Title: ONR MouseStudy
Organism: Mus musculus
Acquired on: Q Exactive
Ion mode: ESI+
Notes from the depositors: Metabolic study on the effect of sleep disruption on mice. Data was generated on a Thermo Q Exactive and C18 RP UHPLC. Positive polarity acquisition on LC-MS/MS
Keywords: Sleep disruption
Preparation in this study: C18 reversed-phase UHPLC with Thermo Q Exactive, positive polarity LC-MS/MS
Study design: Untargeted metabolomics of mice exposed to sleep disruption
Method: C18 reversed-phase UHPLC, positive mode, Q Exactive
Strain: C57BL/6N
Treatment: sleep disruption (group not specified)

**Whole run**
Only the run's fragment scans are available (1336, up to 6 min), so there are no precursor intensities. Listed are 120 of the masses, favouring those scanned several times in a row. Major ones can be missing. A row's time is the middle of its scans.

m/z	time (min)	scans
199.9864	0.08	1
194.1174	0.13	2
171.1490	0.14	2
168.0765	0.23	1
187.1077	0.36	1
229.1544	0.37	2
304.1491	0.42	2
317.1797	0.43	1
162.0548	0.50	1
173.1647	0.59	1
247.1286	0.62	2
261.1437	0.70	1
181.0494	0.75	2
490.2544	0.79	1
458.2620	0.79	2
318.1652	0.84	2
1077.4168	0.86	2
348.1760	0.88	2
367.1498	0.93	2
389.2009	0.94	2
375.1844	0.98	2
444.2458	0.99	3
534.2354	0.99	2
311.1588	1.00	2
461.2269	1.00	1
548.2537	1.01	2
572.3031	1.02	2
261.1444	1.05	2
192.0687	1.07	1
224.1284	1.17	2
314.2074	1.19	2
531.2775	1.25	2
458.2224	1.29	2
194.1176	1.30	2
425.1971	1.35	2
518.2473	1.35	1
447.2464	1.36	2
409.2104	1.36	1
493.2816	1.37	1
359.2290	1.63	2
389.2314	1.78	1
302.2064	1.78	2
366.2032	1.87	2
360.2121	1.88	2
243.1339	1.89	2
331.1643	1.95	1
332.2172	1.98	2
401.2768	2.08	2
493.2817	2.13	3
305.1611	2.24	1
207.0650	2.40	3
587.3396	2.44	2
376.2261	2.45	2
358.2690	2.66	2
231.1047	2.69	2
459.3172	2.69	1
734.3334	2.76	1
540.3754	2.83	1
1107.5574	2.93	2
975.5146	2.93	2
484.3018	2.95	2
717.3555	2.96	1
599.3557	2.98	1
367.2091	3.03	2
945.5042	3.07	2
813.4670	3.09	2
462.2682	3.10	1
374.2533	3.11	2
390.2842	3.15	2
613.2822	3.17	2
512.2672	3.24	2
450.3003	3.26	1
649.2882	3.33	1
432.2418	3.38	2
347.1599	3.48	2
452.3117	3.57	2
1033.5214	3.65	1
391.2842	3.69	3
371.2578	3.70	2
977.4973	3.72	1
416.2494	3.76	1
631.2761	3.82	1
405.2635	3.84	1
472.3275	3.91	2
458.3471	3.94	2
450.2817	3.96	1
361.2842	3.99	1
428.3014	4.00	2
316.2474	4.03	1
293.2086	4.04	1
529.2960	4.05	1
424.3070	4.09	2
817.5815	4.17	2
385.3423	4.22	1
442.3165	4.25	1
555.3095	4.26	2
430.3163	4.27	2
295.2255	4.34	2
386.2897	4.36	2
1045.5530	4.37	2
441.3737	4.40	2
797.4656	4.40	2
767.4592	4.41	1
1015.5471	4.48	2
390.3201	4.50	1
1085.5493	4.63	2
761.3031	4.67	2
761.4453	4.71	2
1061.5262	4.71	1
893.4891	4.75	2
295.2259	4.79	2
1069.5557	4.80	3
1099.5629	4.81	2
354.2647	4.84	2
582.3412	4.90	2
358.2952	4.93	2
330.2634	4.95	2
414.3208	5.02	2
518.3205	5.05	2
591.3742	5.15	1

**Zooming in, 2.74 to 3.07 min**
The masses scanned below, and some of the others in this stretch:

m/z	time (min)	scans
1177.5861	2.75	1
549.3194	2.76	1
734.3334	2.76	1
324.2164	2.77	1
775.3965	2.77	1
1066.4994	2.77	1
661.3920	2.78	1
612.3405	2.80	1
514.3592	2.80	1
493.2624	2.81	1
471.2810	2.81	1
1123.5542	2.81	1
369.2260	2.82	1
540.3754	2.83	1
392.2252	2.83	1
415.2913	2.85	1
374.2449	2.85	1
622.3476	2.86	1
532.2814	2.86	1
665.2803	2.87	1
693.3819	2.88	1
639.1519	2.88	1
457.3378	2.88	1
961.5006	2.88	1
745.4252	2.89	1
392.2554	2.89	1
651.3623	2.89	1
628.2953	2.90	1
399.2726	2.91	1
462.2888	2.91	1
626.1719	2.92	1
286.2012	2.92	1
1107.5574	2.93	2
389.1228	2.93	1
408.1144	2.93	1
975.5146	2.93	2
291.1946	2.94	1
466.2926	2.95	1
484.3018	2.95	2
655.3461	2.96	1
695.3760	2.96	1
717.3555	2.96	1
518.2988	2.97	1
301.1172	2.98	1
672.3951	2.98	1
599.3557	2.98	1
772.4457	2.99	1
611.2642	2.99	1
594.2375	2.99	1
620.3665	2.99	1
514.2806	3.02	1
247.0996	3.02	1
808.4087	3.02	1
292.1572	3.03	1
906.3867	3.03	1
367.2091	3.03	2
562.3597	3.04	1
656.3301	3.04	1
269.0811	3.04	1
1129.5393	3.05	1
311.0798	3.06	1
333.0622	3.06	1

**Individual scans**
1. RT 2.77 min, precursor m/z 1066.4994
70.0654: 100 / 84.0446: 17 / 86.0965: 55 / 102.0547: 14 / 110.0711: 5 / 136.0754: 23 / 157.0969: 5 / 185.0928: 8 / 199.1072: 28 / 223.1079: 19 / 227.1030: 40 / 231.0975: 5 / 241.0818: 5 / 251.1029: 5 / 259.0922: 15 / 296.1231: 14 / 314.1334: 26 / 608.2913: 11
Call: Best ion formula, uncertain: C53H68N11O13+.
Assigned peaks:
  296.1231 C13H18N3O5+
  259.0922 C10H15N2O6+
  231.0975 C9H15N2O5+
  223.1079 C11H15N2O3+
  199.1072 C9H15N2O3+
  185.0928 C8H13N2O3+
  157.0969 C7H13N2O2+
  136.0754 C8H10NO+
  110.0711 C5H8N3+
  102.0547 C4H8NO2+
  86.0965 C5H12N+
  84.0446 C4H6NO+
  70.0654 C4H8N+

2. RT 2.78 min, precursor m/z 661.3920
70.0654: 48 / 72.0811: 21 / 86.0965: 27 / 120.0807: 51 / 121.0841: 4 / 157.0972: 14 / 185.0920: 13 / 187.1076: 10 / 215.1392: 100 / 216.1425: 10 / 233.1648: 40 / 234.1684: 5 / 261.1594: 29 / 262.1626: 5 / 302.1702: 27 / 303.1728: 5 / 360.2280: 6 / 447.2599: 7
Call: Likely formula C33H52N6O8 ([M+H]+, ion C33H53N6O8+). Likely class: Polypeptides.
Possible structures for C33H52N6O8 [M+H]+ (probability):
  CC(C)CC(NC(=O)C(N)Cc1ccccc1)C(=O)NC(C(=O)NC(CO)C(=O)N1CCCC1C(=O)NC(C(=O)O)C(C)C)C(C)C (in silico) (0.14)
  none of these (0.86)
Assigned peaks:
  447.2599 C23H35N4O5+
  360.2280 C20H30N3O3+
  302.1702 C13H24N3O5+
  261.1594 C15H21N2O2+
  233.1648 C14H21N2O+
  215.1392 C10H19N2O3+
  187.1076 C8H15N2O3+
  185.0920 C8H13N2O3+
  157.0972 C7H13N2O2+
  120.0807 C8H10N+
  86.0965 C5H12N+
  72.0811 C4H10N+
  70.0654 C4H8N+

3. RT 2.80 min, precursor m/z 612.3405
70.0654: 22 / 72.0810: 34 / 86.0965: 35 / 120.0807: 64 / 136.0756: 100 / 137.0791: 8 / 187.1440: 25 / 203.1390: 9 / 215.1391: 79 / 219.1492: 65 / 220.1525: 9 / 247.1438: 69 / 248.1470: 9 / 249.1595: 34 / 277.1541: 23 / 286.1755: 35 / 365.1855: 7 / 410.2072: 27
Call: Likely formula C32H45N5O7 ([M+H]+, ion C32H46N5O7+). Likely class: Polypeptides.
Assigned peaks:
  410.2072 C23H28N3O4+
  365.1855 C22H25N2O3+
  286.1755 C13H24N3O4+
  277.1541 C15H21N2O3+
  249.1595 C14H21N2O2+
  247.1438 C14H19N2O2+
  219.1492 C13H19N2O+
  215.1391 C10H19N2O3+
  203.1390 C9H19N2O3+
  187.1440 C9H19N2O2+
  136.0756 C8H10NO+
  120.0807 C8H10N+
  86.0965 C5H12N+
  72.0810 C4H10N+
  70.0654 C4H8N+

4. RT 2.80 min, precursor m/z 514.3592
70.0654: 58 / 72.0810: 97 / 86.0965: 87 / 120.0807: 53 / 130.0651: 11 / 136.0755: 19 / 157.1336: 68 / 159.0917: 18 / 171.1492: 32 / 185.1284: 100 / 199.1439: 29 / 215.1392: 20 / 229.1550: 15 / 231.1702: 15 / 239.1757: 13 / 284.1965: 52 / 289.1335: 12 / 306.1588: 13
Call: Likely formula C25H47N5O6 ([M+H]+, ion C25H48N5O6+).
Assigned peaks:
  284.1965 C14H26N3O3+
  239.1757 C13H23N2O2+
  231.1702 C11H23N2O3+
  229.1550 C11H21N2O3+
  215.1392 C10H19N2O3+
  199.1439 C10H19N2O2+
  185.1284 C9H17N2O2+
  171.1492 C9H19N2O+
  159.0917 C10H11N2+
  157.1336 C8H17N2O+
  136.0755 C8H10NO+
  130.0651 C9H8N+
  120.0807 C8H10N+
  86.0965 C5H12N+
  72.0810 C4H10N+
  70.0654 C4H8N+

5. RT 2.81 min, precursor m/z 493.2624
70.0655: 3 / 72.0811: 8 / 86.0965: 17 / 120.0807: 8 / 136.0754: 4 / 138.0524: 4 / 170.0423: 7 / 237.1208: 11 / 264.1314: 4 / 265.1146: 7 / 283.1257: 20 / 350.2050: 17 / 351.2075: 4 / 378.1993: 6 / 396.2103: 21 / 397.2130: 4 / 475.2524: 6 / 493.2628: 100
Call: Likely formula C22H38N4O7 ([M+Na]+, ion C22H38N4NaO7+).
Assigned peaks:
  493.2628 precursor
  475.2524 C22H36N4NaO6+ (H2O lost)
  396.2103 C17H31N3NaO6+ (C5H7NO lost)
  378.1993 C17H29N3NaO5+
  350.2050 C16H29N3NaO4+
  264.1314 C11H19N3NaO3+
  237.1208 C10H18N2NaO3+
  170.0423 C5H9NNaO4+
  138.0524 C5H9NNaO2+
  136.0754 C8H10NO+
  120.0807 C8H10N+
  86.0965 C5H12N+
  72.0811 C4H10N+
  70.0655 C4H8N+

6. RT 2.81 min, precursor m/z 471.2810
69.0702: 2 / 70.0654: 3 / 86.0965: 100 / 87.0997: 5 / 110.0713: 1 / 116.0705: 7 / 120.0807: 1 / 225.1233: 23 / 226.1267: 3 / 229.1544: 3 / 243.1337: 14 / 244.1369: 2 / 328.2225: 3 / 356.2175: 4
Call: Comes out with scan 5, and together they fit one molecule, C22H38N4O7, as [M+Na]+ there and [M+H]+ here. So this ion is probably C22H39N4O7+.
Assigned peaks:
  243.1337 C11H19N2O4+
  225.1233 C11H17N2O3+
  116.0705 C5H10NO2+
  86.0965 C5H12N+

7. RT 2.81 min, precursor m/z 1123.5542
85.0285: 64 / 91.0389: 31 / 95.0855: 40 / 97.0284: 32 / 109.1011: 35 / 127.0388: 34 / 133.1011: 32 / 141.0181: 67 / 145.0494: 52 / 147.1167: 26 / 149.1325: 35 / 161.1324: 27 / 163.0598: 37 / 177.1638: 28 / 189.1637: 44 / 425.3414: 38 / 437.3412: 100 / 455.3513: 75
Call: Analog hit: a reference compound | CC1(C)CC2C3=CCC4C5(C)CCC(OC6OC(C(=O)O)C(O)C(O)C6OC6OC(CO)C(O)C(O)C6O)C(C)(CO)C5CCC4(C)C3(C)CCC2(C)C(OC2OCC(O)C(OC3OC(CO)C(O)C(O)C3O)C2O)C1O | [M+H]+ | delta +15.9949 | +O. So [M+H]+ of C53H86O25. The scaffold is a hypothesis.
Assigned peaks:
  455.3513 C30H47O3+
  437.3412 C30H45O2+
  189.1637 C14H21+
  177.1638 C13H21+
  163.0598 C6H11O5+
  161.1324 C12H17+
  149.1325 C11H17+
  147.1167 C11H15+
  145.0494 C6H9O4+
  141.0181 C6H5O4+
  133.1011 C10H13+
  127.0388 C6H7O3+
  109.1011 C8H13+
  97.0284 C5H5O2+
  95.0855 C7H11+
  91.0389 C3H7O3+
  85.0285 C4H5O2+

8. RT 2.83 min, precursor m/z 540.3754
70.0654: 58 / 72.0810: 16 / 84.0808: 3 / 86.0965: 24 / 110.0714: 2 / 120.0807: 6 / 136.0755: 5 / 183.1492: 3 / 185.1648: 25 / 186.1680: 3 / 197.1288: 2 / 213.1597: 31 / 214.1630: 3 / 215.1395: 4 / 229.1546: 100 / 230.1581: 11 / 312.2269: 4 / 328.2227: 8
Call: Likely formula C27H49N5O6 ([M+H]+, ion C27H50N5O6+).
Assigned peaks:
  328.2227 C16H30N3O4+
  229.1546 C11H21N2O3+
  213.1597 C11H21N2O2+
  185.1648 C10H21N2O+
  136.0755 C8H10NO+
  120.0807 C8H10N+
  86.0965 C5H12N+
  72.0810 C4H10N+
  70.0654 C4H8N+

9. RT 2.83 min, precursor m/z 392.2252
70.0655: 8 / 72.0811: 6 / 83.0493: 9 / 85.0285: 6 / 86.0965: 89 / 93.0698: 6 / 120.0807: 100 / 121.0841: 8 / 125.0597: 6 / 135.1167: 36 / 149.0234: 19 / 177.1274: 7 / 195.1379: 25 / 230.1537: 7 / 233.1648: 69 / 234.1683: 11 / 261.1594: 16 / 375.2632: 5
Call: Composition C18H34NO8+; not identified further.
Assigned peaks:
  230.1537 C15H20NO+
  195.1379 C12H19O2+
  177.1274 C12H17O+
  149.0234 C8H5O3+
  135.1167 C10H15+
  125.0597 C7H9O2+
  93.0698 C7H9+
  85.0285 C4H5O2+
  83.0493 C5H7O+

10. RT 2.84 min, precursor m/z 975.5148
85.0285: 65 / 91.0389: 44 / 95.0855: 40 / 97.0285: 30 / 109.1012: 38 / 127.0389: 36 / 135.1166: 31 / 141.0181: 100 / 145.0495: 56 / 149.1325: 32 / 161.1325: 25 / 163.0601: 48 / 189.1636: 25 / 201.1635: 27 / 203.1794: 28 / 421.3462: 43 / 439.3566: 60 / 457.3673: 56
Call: By mass alone: 161.1325 C12H17+, 149.1325 C11H17+, 135.1166 C10H15+, 127.0389 C6H7O3+, 109.1012 C8H13+, 97.0285 C5H5O2+, 95.0855 C7H11+, 91.0389 C3H7O3+, 85.0285 C4H5O2+.

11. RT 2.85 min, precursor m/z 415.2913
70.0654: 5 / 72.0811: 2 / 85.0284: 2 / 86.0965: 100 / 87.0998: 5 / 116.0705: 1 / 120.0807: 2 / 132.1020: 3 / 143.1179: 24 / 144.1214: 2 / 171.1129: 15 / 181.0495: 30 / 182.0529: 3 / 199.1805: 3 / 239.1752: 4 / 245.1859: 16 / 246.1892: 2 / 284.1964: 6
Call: Likely formula C20H38N4O5 ([M+H]+, ion C20H39N4O5+).
Assigned peaks:
  284.1964 C14H26N3O3+
  245.1859 C12H25N2O3+
  181.0495 C9H9O4+
  171.1129 C8H15N2O2+
  143.1179 C7H15N2O+
  86.0965 C5H12N+
  70.0654 C4H8N+

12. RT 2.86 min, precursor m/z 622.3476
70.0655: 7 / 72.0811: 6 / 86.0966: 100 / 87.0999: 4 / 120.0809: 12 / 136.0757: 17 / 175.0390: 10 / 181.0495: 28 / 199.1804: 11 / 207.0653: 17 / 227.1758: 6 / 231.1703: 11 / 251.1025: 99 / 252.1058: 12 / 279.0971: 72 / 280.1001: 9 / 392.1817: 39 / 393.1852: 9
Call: By mass alone: 136.0757 C8H10NO+, 120.0809 C8H10N+, 86.0966 C5H12N+, 72.0811 C4H10N+, 70.0655 C4H8N+. Commonly read as 136.0757 (tyrosine immonium), 86.0966 (leucine or isoleucine immonium), though other structures fit. Ranked ion formulas (unconfirmed): C35H48N3O7+, score 0.09.

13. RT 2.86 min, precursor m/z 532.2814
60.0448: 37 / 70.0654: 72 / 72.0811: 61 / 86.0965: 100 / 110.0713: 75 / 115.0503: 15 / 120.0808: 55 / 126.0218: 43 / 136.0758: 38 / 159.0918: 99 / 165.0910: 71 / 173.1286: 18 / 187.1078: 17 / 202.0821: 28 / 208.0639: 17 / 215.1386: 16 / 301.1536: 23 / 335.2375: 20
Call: By mass alone: 159.0918 C10H11N2+, 136.0758 C8H10NO+, 120.0808 C8H10N+, 115.0503 C4H7N2O2+, 86.0965 C5H12N+, 72.0811 C4H10N+, 70.0654 C4H8N+, 60.0448 C2H6NO+. Commonly read as 159.0918 (tryptophan immonium), 136.0758 (tyrosine immonium), 120.0808 (phenylalanine immonium), though other structures fit.

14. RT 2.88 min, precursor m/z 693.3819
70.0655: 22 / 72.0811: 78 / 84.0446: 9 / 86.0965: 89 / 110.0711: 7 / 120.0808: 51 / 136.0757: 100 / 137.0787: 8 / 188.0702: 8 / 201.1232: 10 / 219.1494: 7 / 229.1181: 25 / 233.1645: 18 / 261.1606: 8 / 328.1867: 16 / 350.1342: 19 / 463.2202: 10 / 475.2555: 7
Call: By mass alone: 136.0757 C8H10NO+, 120.0808 C8H10N+, 110.0711 C5H8N3+, 86.0965 C5H12N+, 84.0446 C4H6NO+, 72.0811 C4H10N+, 70.0655 C4H8N+. Commonly read as 136.0757 (tyrosine immonium), 120.0808 (phenylalanine immonium), 86.0965 (leucine or isoleucine immonium), though other structures fit.

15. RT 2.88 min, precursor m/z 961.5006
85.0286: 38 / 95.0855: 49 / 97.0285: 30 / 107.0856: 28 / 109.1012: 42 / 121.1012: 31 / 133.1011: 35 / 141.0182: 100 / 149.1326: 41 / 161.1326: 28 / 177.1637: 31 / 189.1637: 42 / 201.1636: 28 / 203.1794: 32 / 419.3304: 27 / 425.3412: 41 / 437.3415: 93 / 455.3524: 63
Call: Composition C47H77O20+; not identified further.
Assigned peaks:
  455.3524 C30H47O3+
  437.3415 C30H45O2+
  425.3412 C29H45O2+
  419.3304 C30H43O+
  203.1794 C15H23+
  201.1636 C15H21+
  189.1637 C14H21+
  177.1637 C13H21+
  161.1326 C12H17+
  149.1326 C11H17+
  141.0182 C6H5O4+
  133.1011 C10H13+
  121.1012 C9H13+
  109.1012 C8H13+
  107.0856 C8H11+
  97.0285 C5H5O2+
  95.0855 C7H11+
  85.0286 C4H5O2+

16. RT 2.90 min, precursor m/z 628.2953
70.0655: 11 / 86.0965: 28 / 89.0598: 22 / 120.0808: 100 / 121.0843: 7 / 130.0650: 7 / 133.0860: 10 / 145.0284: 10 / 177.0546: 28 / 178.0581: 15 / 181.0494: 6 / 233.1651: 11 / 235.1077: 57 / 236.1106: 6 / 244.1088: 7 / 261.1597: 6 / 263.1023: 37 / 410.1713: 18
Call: By mass alone: 133.0860 C6H13O3+, 130.0650 C9H8N+, 120.0808 C8H10N+, 89.0598 C4H9O2+, 86.0965 C5H12N+, 70.0655 C4H8N+. Commonly read as 120.0808 (phenylalanine immonium), 89.0598 (polyethylene glycol unit), 86.0965 (leucine or isoleucine immonium), though other structures fit.

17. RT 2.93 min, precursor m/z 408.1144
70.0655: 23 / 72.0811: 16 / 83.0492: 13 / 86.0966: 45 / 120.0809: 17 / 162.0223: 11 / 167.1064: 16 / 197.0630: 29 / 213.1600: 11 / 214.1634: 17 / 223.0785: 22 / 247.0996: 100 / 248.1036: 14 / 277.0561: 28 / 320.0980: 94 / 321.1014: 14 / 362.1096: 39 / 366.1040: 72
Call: Neutral losses: C2H2O to 366.1040, CH2O2 to 362.1096. Ranked ion formulas (unconfirmed): C16H26NO7S2+, score 0.64; C22H16F2N3O3+, score 0.33. The first would be C16H25NO7S2 as [M+H]+. If C16H26NO7S2+: assigned product ions: 366.1040 C14H24NO6S2+, 362.1096 C15H24NO5S2+, 320.0980 C13H22NO4S2+, 277.0561 C11H17O4S2+, 247.0996 C11H19O4S+, 223.0785 C12H15O2S+, 214.1634 C12H24NS+, 197.0630 C10H13O2S+, 167.1064 C10H15O2+, 162.0223 C5H8NO3S+, 120.0809 C8H10N+, 86.0966 C5H12N+, 83.0492 C5H7O+, 72.0811 C4H10N+, 70.0655 C4H8N+.

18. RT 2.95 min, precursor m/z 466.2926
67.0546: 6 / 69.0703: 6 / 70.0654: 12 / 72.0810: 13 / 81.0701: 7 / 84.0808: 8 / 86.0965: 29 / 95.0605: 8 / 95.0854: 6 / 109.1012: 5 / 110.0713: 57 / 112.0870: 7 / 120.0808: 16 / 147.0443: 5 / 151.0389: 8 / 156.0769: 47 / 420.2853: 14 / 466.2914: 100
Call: Best ion formula, uncertain: C24H40N3O6+.
Assigned peaks:
  466.2914 precursor
  420.2853 C23H38N3O4+ (CH2O2 lost)
  156.0769 C6H10N3O2+
  151.0389 C8H7O3+
  147.0443 C9H7O2+
  120.0808 C8H10N+
  112.0870 C5H10N3+
  110.0713 C5H8N3+
  109.1012 C8H13+
  95.0854 C7H11+
  95.0605 C5H7N2+
  86.0965 C5H12N+
  84.0808 C5H10N+
  81.0701 C6H9+
  72.0810 C4H10N+
  70.0654 C4H8N+
  69.0703 C5H9+
  67.0546 C5H7+

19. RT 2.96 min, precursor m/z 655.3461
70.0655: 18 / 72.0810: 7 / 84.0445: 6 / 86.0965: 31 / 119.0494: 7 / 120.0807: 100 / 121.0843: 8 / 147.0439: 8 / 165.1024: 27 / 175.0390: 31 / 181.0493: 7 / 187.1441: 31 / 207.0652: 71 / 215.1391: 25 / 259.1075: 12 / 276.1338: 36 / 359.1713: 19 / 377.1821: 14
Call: Likely formula C33H46N6O8 ([M+H]+, ion C33H47N6O8+). Likely class: Carboxylic acids and derivatives.
Assigned peaks:
  377.1821 C18H25N4O5+
  276.1338 C14H18N3O3+
  259.1075 C14H15N2O3+
  215.1391 C10H19N2O3+
  207.0652 C11H11O4+
  187.1441 C9H19N2O2+
  181.0493 C9H9O4+
  175.0390 C10H7O3+
  165.1024 C9H13N2O+
  147.0439 C9H7O2+
  120.0807 C8H10N+
  119.0494 C8H7O+
  86.0965 C5H12N+
  84.0445 C4H6NO+
  72.0810 C4H10N+
  70.0655 C4H8N+

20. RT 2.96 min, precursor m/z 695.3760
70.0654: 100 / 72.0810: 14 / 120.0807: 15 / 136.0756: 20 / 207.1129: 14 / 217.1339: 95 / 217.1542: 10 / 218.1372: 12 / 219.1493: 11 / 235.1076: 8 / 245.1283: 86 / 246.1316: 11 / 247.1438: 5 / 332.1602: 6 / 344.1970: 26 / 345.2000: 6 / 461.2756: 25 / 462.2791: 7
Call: Likely formula C36H50N6O8 ([M+H]+, ion C36H51N6O8+). Likely class: Polypeptides.
Possible structures for C36H50N6O8 [M+H]+ (probability):
  CC(NC(=O)C(N)Cc1ccc(O)cc1)C(=O)N1CCCC1C(=O)NC(Cc1ccccc1)C(=O)NC(C(=O)NC(C(=O)O)C(C)C)C(C)C (in silico) (0.23)
  none of these (0.77)
Assigned peaks:
  461.2756 C24H37N4O5+
  344.1970 C19H26N3O3+
  332.1602 C17H22N3O4+
  247.1438 C14H19N2O2+
  245.1283 C14H17N2O2+
  235.1076 C12H15N2O3+
  219.1493 C13H19N2O+
  217.1542 C10H21N2O3+
  217.1339 C13H17N2O+
  207.1129 C11H15N2O2+
  136.0756 C8H10NO+
  120.0807 C8H10N+
  72.0810 C4H10N+
  70.0654 C4H8N+

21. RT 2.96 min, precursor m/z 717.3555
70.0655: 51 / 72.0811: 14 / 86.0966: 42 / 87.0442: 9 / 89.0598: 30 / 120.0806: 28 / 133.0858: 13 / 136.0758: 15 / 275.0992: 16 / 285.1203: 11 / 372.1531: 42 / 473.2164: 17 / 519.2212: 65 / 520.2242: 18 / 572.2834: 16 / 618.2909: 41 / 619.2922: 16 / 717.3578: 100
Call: Appears at about the same time as scan 20, and the two masses fit one molecule, C36H50N6O8, as [M+H]+ there and [M+Na]+ here. So this ion is probably C36H50N6NaO8+.
Assigned peaks:
  717.3578 precursor
  136.0758 C8H10NO+
  120.0806 C8H10N+
  87.0442 C4H7O2+
  86.0966 C5H12N+
  72.0811 C4H10N+
  70.0655 C4H8N+

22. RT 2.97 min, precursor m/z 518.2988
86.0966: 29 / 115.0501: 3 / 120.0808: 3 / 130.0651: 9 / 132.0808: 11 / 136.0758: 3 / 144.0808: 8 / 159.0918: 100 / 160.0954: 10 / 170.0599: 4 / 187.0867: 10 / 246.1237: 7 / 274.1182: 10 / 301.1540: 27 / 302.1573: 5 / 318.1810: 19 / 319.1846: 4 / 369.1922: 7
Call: Likely formula C26H39N5O6 ([M+H]+, ion C26H40N5O6+). Likely class: Polypeptides.
Assigned peaks:
  369.1922 C20H25N4O3+
  318.1810 C17H24N3O3+
  301.1540 C17H21N2O3+
  274.1182 C14H16N3O3+
  246.1237 C13H16N3O2+
  187.0867 C11H11N2O+
  170.0599 C11H8NO+
  159.0918 C10H11N2+
  144.0808 C10H10N+
  132.0808 C9H10N+
  130.0651 C9H8N+
  86.0966 C5H12N+

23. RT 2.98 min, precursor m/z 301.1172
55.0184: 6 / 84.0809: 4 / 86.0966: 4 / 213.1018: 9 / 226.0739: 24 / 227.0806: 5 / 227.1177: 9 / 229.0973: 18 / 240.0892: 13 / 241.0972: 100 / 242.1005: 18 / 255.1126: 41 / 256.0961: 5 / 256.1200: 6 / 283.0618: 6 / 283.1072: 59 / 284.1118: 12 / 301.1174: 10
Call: Likely formula C16H16N2O4 ([M+H]+, ion C16H17N2O4+).
Possible structures for C16H16N2O4 [M+H]+ (probability):
  C=CC1=C(C)C(=CC2=NC(=O)C(CCC(=O)O)=C2C)NC1=O (0.16)
  none of these (0.84)
Assigned peaks:
  301.1174 precursor
  283.1072 C16H15N2O3+ (H2O lost)
  256.0961 C15H14NO3+ (CH3NO lost)
  255.1126 C15H15N2O2+ (CH2O2 lost)
  241.0972 C14H13N2O2+ (C2H4O2 lost)
  240.0892 C14H12N2O2+•
  229.0973 C13H13N2O2+ (C3H4O2 lost)
  227.1177 C14H15N2O+ (C2H2O3 lost)
  227.0806 C13H11N2O2+ (C3H6O2 lost)
  226.0739 C13H10N2O2+•
  213.1018 C13H13N2O+ (C3H4O3 lost)
  55.0184 C3H3O+

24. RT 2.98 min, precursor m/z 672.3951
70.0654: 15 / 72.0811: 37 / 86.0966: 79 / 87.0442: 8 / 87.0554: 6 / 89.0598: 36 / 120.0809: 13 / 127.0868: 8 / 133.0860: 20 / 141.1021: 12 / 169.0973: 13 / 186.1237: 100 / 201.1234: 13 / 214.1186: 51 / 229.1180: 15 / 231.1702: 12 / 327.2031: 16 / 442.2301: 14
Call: By mass alone: 169.0973 C8H13N2O2+, 133.0860 C6H13O3+, 127.0868 C6H11N2O+, 120.0809 C8H10N+, 89.0598 C4H9O2+, 87.0554 C3H7N2O+, 87.0442 C4H7O2+, 86.0966 C5H12N+, 72.0811 C4H10N+, 70.0654 C4H8N+. Commonly read as 133.0860 (polyethylene glycol unit), 89.0598 (polyethylene glycol unit), 86.0966 (leucine or isoleucine immonium), though other structures fit.

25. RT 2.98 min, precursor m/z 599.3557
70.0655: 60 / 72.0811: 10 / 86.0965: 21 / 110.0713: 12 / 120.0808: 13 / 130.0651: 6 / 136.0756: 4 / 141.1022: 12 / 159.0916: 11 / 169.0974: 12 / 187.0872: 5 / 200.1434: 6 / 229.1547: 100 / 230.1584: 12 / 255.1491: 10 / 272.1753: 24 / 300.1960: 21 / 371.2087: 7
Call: Likely formula C31H46N6O6 ([M+H]+, ion C31H47N6O6+). Likely class: Polypeptides.
Assigned peaks:
  371.2087 C20H27N4O3+
  300.1960 C19H26NO2+
  272.1753 C16H22N3O+
  255.1491 C16H19N2O+
  229.1547 C11H21N2O3+
  200.1434 C14H18N+
  187.0872 C11H11N2O+
  169.0974 C8H13N2O2+
  159.0916 C10H11N2+
  141.1022 C7H13N2O+
  136.0756 C8H10NO+
  130.0651 C9H8N+
  120.0808 C8H10N+
  110.0713 C5H8N3+
  86.0965 C5H12N+
  72.0811 C4H10N+
  70.0655 C4H8N+

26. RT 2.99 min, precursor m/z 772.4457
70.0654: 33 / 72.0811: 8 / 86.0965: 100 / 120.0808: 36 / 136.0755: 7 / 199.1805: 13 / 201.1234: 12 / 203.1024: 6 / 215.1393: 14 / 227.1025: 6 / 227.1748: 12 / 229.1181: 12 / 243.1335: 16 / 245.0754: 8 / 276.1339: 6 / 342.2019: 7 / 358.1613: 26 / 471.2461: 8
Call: By mass alone: 120.0808 C8H10N+, 86.0965 C5H12N+, 72.0811 C4H10N+, 70.0654 C4H8N+. Commonly read as 120.0808 (phenylalanine immonium), 86.0965 (leucine or isoleucine immonium), 70.0654 (proline immonium), though other structures fit.

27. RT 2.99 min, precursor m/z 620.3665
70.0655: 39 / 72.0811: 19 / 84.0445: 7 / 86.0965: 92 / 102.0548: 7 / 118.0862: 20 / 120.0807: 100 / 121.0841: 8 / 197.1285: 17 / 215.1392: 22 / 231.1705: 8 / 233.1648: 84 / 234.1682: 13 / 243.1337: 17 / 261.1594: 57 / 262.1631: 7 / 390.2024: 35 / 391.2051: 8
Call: Likely formula C31H49N5O8 ([M+H]+, ion C31H50N5O8+).
Possible structures for C31H49N5O8 [M+H]+ (probability):
  CCC(C)C(NC(=O)C(N)Cc1ccccc1)C(=O)NC(CCC(=O)O)C(=O)NC(C(=O)NC(C(=O)O)C(C)C)C(C)CC (in silico) (0.11)
  CC(C)CC(NC(=O)C(N)Cc1ccccc1)C(=O)NC(CCC(=O)O)C(=O)NC(CC(C)C)C(=O)NC(C(=O)O)C(C)C (in silico) (0.03)
  CCC(C)C(NC(=O)C(CCC(=O)O)NC(=O)C(CC(C)C)NC(=O)C(N)Cc1ccccc1)C(=O)NC(C(=O)O)C(C)C (in silico) (0.03)
  none of these (0.83)
Assigned peaks:
  390.2024 C20H28N3O5+
  261.1594 C15H21N2O2+
  243.1337 C11H19N2O4+
  233.1648 C14H21N2O+
  231.1705 C11H23N2O3+
  215.1392 C10H19N2O3+
  197.1285 C10H17N2O2+
  120.0807 C8H10N+
  118.0862 C5H12NO2+
  102.0548 C4H8NO2+
  86.0965 C5H12N+
  84.0445 C4H6NO+
  72.0811 C4H10N+
  70.0655 C4H8N+

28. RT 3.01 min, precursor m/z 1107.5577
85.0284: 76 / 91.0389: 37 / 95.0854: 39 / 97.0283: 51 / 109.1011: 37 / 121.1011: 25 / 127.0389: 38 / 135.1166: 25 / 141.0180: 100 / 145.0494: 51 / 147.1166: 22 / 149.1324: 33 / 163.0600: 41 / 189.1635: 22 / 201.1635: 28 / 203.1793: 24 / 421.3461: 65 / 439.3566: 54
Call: Tentatively CC1(C)CC2C3=CCC4C5(C)CCC(OC6OC(C(=O)O)C(O)C(O)C6OC6OC(CO)C(O)C(O)C6OC6OC(CO)C(O)C(O)C6O)C(C)(CO)C5CCC4(C)C3(C)CCC2(C)C(OC2OCC(O)C(O)C2O)C1O or a related isomer (C53H86O24, [M+H]+). Likely class: Prenol lipids.
Assigned peaks:
  439.3566 C30H47O2+
  421.3461 C30H45O+
  203.1793 C15H23+
  201.1635 C15H21+
  189.1635 C14H21+
  163.0600 C6H11O5+
  149.1324 C11H17+
  147.1166 C11H15+
  145.0494 C6H9O4+
  141.0180 C6H5O4+
  135.1166 C10H15+
  127.0389 C6H7O3+
  121.1011 C9H13+
  109.1011 C8H13+
  97.0283 C5H5O2+
  95.0854 C7H11+
  91.0389 C3H7O3+
  85.0284 C4H5O2+

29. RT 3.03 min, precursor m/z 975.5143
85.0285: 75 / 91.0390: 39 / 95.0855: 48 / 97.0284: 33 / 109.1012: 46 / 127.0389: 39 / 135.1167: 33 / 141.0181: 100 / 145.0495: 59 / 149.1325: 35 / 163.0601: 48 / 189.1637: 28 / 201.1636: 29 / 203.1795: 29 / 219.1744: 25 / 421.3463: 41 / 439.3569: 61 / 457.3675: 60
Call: Composition C48H79O20+; not identified further.
Assigned peaks:
  457.3675 C30H49O3+
  439.3569 C30H47O2+
  421.3463 C30H45O+
  219.1744 C15H23O+
  203.1795 C15H23+
  201.1636 C15H21+
  189.1637 C14H21+
  163.0601 C6H11O5+
  149.1325 C11H17+
  145.0495 C6H9O4+
  141.0181 C6H5O4+
  135.1167 C10H15+
  127.0389 C6H7O3+
  109.1012 C8H13+
  97.0284 C5H5O2+
  95.0855 C7H11+
  91.0390 C3H7O3+
  85.0285 C4H5O2+

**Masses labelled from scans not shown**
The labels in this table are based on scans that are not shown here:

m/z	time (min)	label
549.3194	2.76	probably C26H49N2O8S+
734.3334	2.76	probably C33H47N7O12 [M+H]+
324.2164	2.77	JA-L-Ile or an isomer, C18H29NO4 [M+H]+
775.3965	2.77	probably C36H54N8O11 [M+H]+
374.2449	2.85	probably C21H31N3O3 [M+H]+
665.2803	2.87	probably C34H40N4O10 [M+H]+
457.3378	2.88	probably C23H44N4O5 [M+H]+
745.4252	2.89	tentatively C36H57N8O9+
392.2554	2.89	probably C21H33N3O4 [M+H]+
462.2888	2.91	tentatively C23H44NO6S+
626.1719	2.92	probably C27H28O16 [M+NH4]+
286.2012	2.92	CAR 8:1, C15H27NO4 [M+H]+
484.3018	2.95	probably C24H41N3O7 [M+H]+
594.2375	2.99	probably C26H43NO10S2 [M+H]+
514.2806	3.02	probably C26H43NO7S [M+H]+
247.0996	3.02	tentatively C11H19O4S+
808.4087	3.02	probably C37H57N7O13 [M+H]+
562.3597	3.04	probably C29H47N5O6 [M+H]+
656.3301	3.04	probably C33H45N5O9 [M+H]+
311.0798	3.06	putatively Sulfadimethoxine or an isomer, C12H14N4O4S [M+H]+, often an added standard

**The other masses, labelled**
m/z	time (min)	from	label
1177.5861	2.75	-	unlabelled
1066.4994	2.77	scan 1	tentatively C53H68N11O13+
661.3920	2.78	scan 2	probably C33H52N6O8 [M+H]+
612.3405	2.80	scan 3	probably C32H45N5O7 [M+H]+
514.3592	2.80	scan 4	probably C25H47N5O6 [M+H]+
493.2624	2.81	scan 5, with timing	probably [M+Na]+ of the molecule that gives 471.2810 (C22H38N4O7)
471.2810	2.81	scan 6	probably C22H38N4O7 [M+H]+
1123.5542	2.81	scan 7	probably C53H86O25 [M+H]+
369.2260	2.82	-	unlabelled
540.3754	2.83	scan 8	probably C27H49N5O6 [M+H]+
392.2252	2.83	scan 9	C18H34NO8+
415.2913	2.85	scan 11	probably C20H38N4O5 [M+H]+
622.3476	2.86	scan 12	unlabelled
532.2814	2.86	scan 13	unlabelled
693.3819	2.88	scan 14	unlabelled
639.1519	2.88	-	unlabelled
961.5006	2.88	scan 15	C47H77O20+
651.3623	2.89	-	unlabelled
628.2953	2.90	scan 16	unlabelled
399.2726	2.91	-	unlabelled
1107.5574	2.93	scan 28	tentatively CC1(C)CC2C3=CCC4C5(C)CCC(OC6OC(C(=O)O)C(O)C(O)C6OC6OC(CO)C(O)C(O)C6OC6OC(CO)C(O)C(O)C6O)C(C)(CO)C5CCC4(C)C3(C)CCC2(C)C(OC2OCC(O)C(O)C2O)C1O or an isomer, C53H86O24 [M+H]+
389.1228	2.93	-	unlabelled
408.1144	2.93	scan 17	unlabelled
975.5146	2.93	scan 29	C48H79O20+
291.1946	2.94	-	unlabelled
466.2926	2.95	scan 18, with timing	probably [M+H-H2O]+ of the molecule that gives 484.3018 (C24H41N3O7)
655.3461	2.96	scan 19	probably C33H46N6O8 [M+H]+
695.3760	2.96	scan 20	probably C36H50N6O8 [M+H]+
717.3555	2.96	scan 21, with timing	probably [M+Na]+ of the molecule that gives 695.3760 (C36H50N6O8)
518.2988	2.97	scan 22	probably C26H39N5O6 [M+H]+
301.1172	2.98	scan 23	probably C16H16N2O4 [M+H]+
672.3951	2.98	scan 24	unlabelled
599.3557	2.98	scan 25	probably C31H46N6O6 [M+H]+
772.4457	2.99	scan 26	unlabelled
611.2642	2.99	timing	probably [M+NH4]+ of the molecule that gives 594.2375 (C26H43NO10S2)
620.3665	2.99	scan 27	probably C31H49N5O8 [M+H]+
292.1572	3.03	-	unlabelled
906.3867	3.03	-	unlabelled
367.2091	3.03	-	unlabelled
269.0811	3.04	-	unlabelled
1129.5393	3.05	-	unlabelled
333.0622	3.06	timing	probably [M+Na]+ of the molecule that gives 311.0798 (putatively Sulfadimethoxine or an isomer), often an added standard

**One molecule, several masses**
- At 2.81 min, 2 masses probably come from one molecule, C22H38N4O7: 471.2810 [M+H]+ and 493.2624 [M+Na]+.
- At 2.95 min, 2 masses probably come from one molecule, C24H41N3O7: 484.3018 [M+H]+ and 466.2926 [M+H-H2O]+.
- At 2.96 min, 2 masses probably come from one molecule, C36H50N6O8: 695.3760 [M+H]+ and 717.3555 [M+Na]+.
- At 2.99 min, 2 masses probably come from one molecule, C26H43NO10S2: 594.2375 [M+H]+ and 611.2642 [M+NH4]+.
- At 3.06 min, 2 masses probably come from one molecule, putatively Sulfadimethoxine or an isomer (C12H14N4O4S), often an added standard: 311.0798 [M+H]+ and 333.0622 [M+Na]+.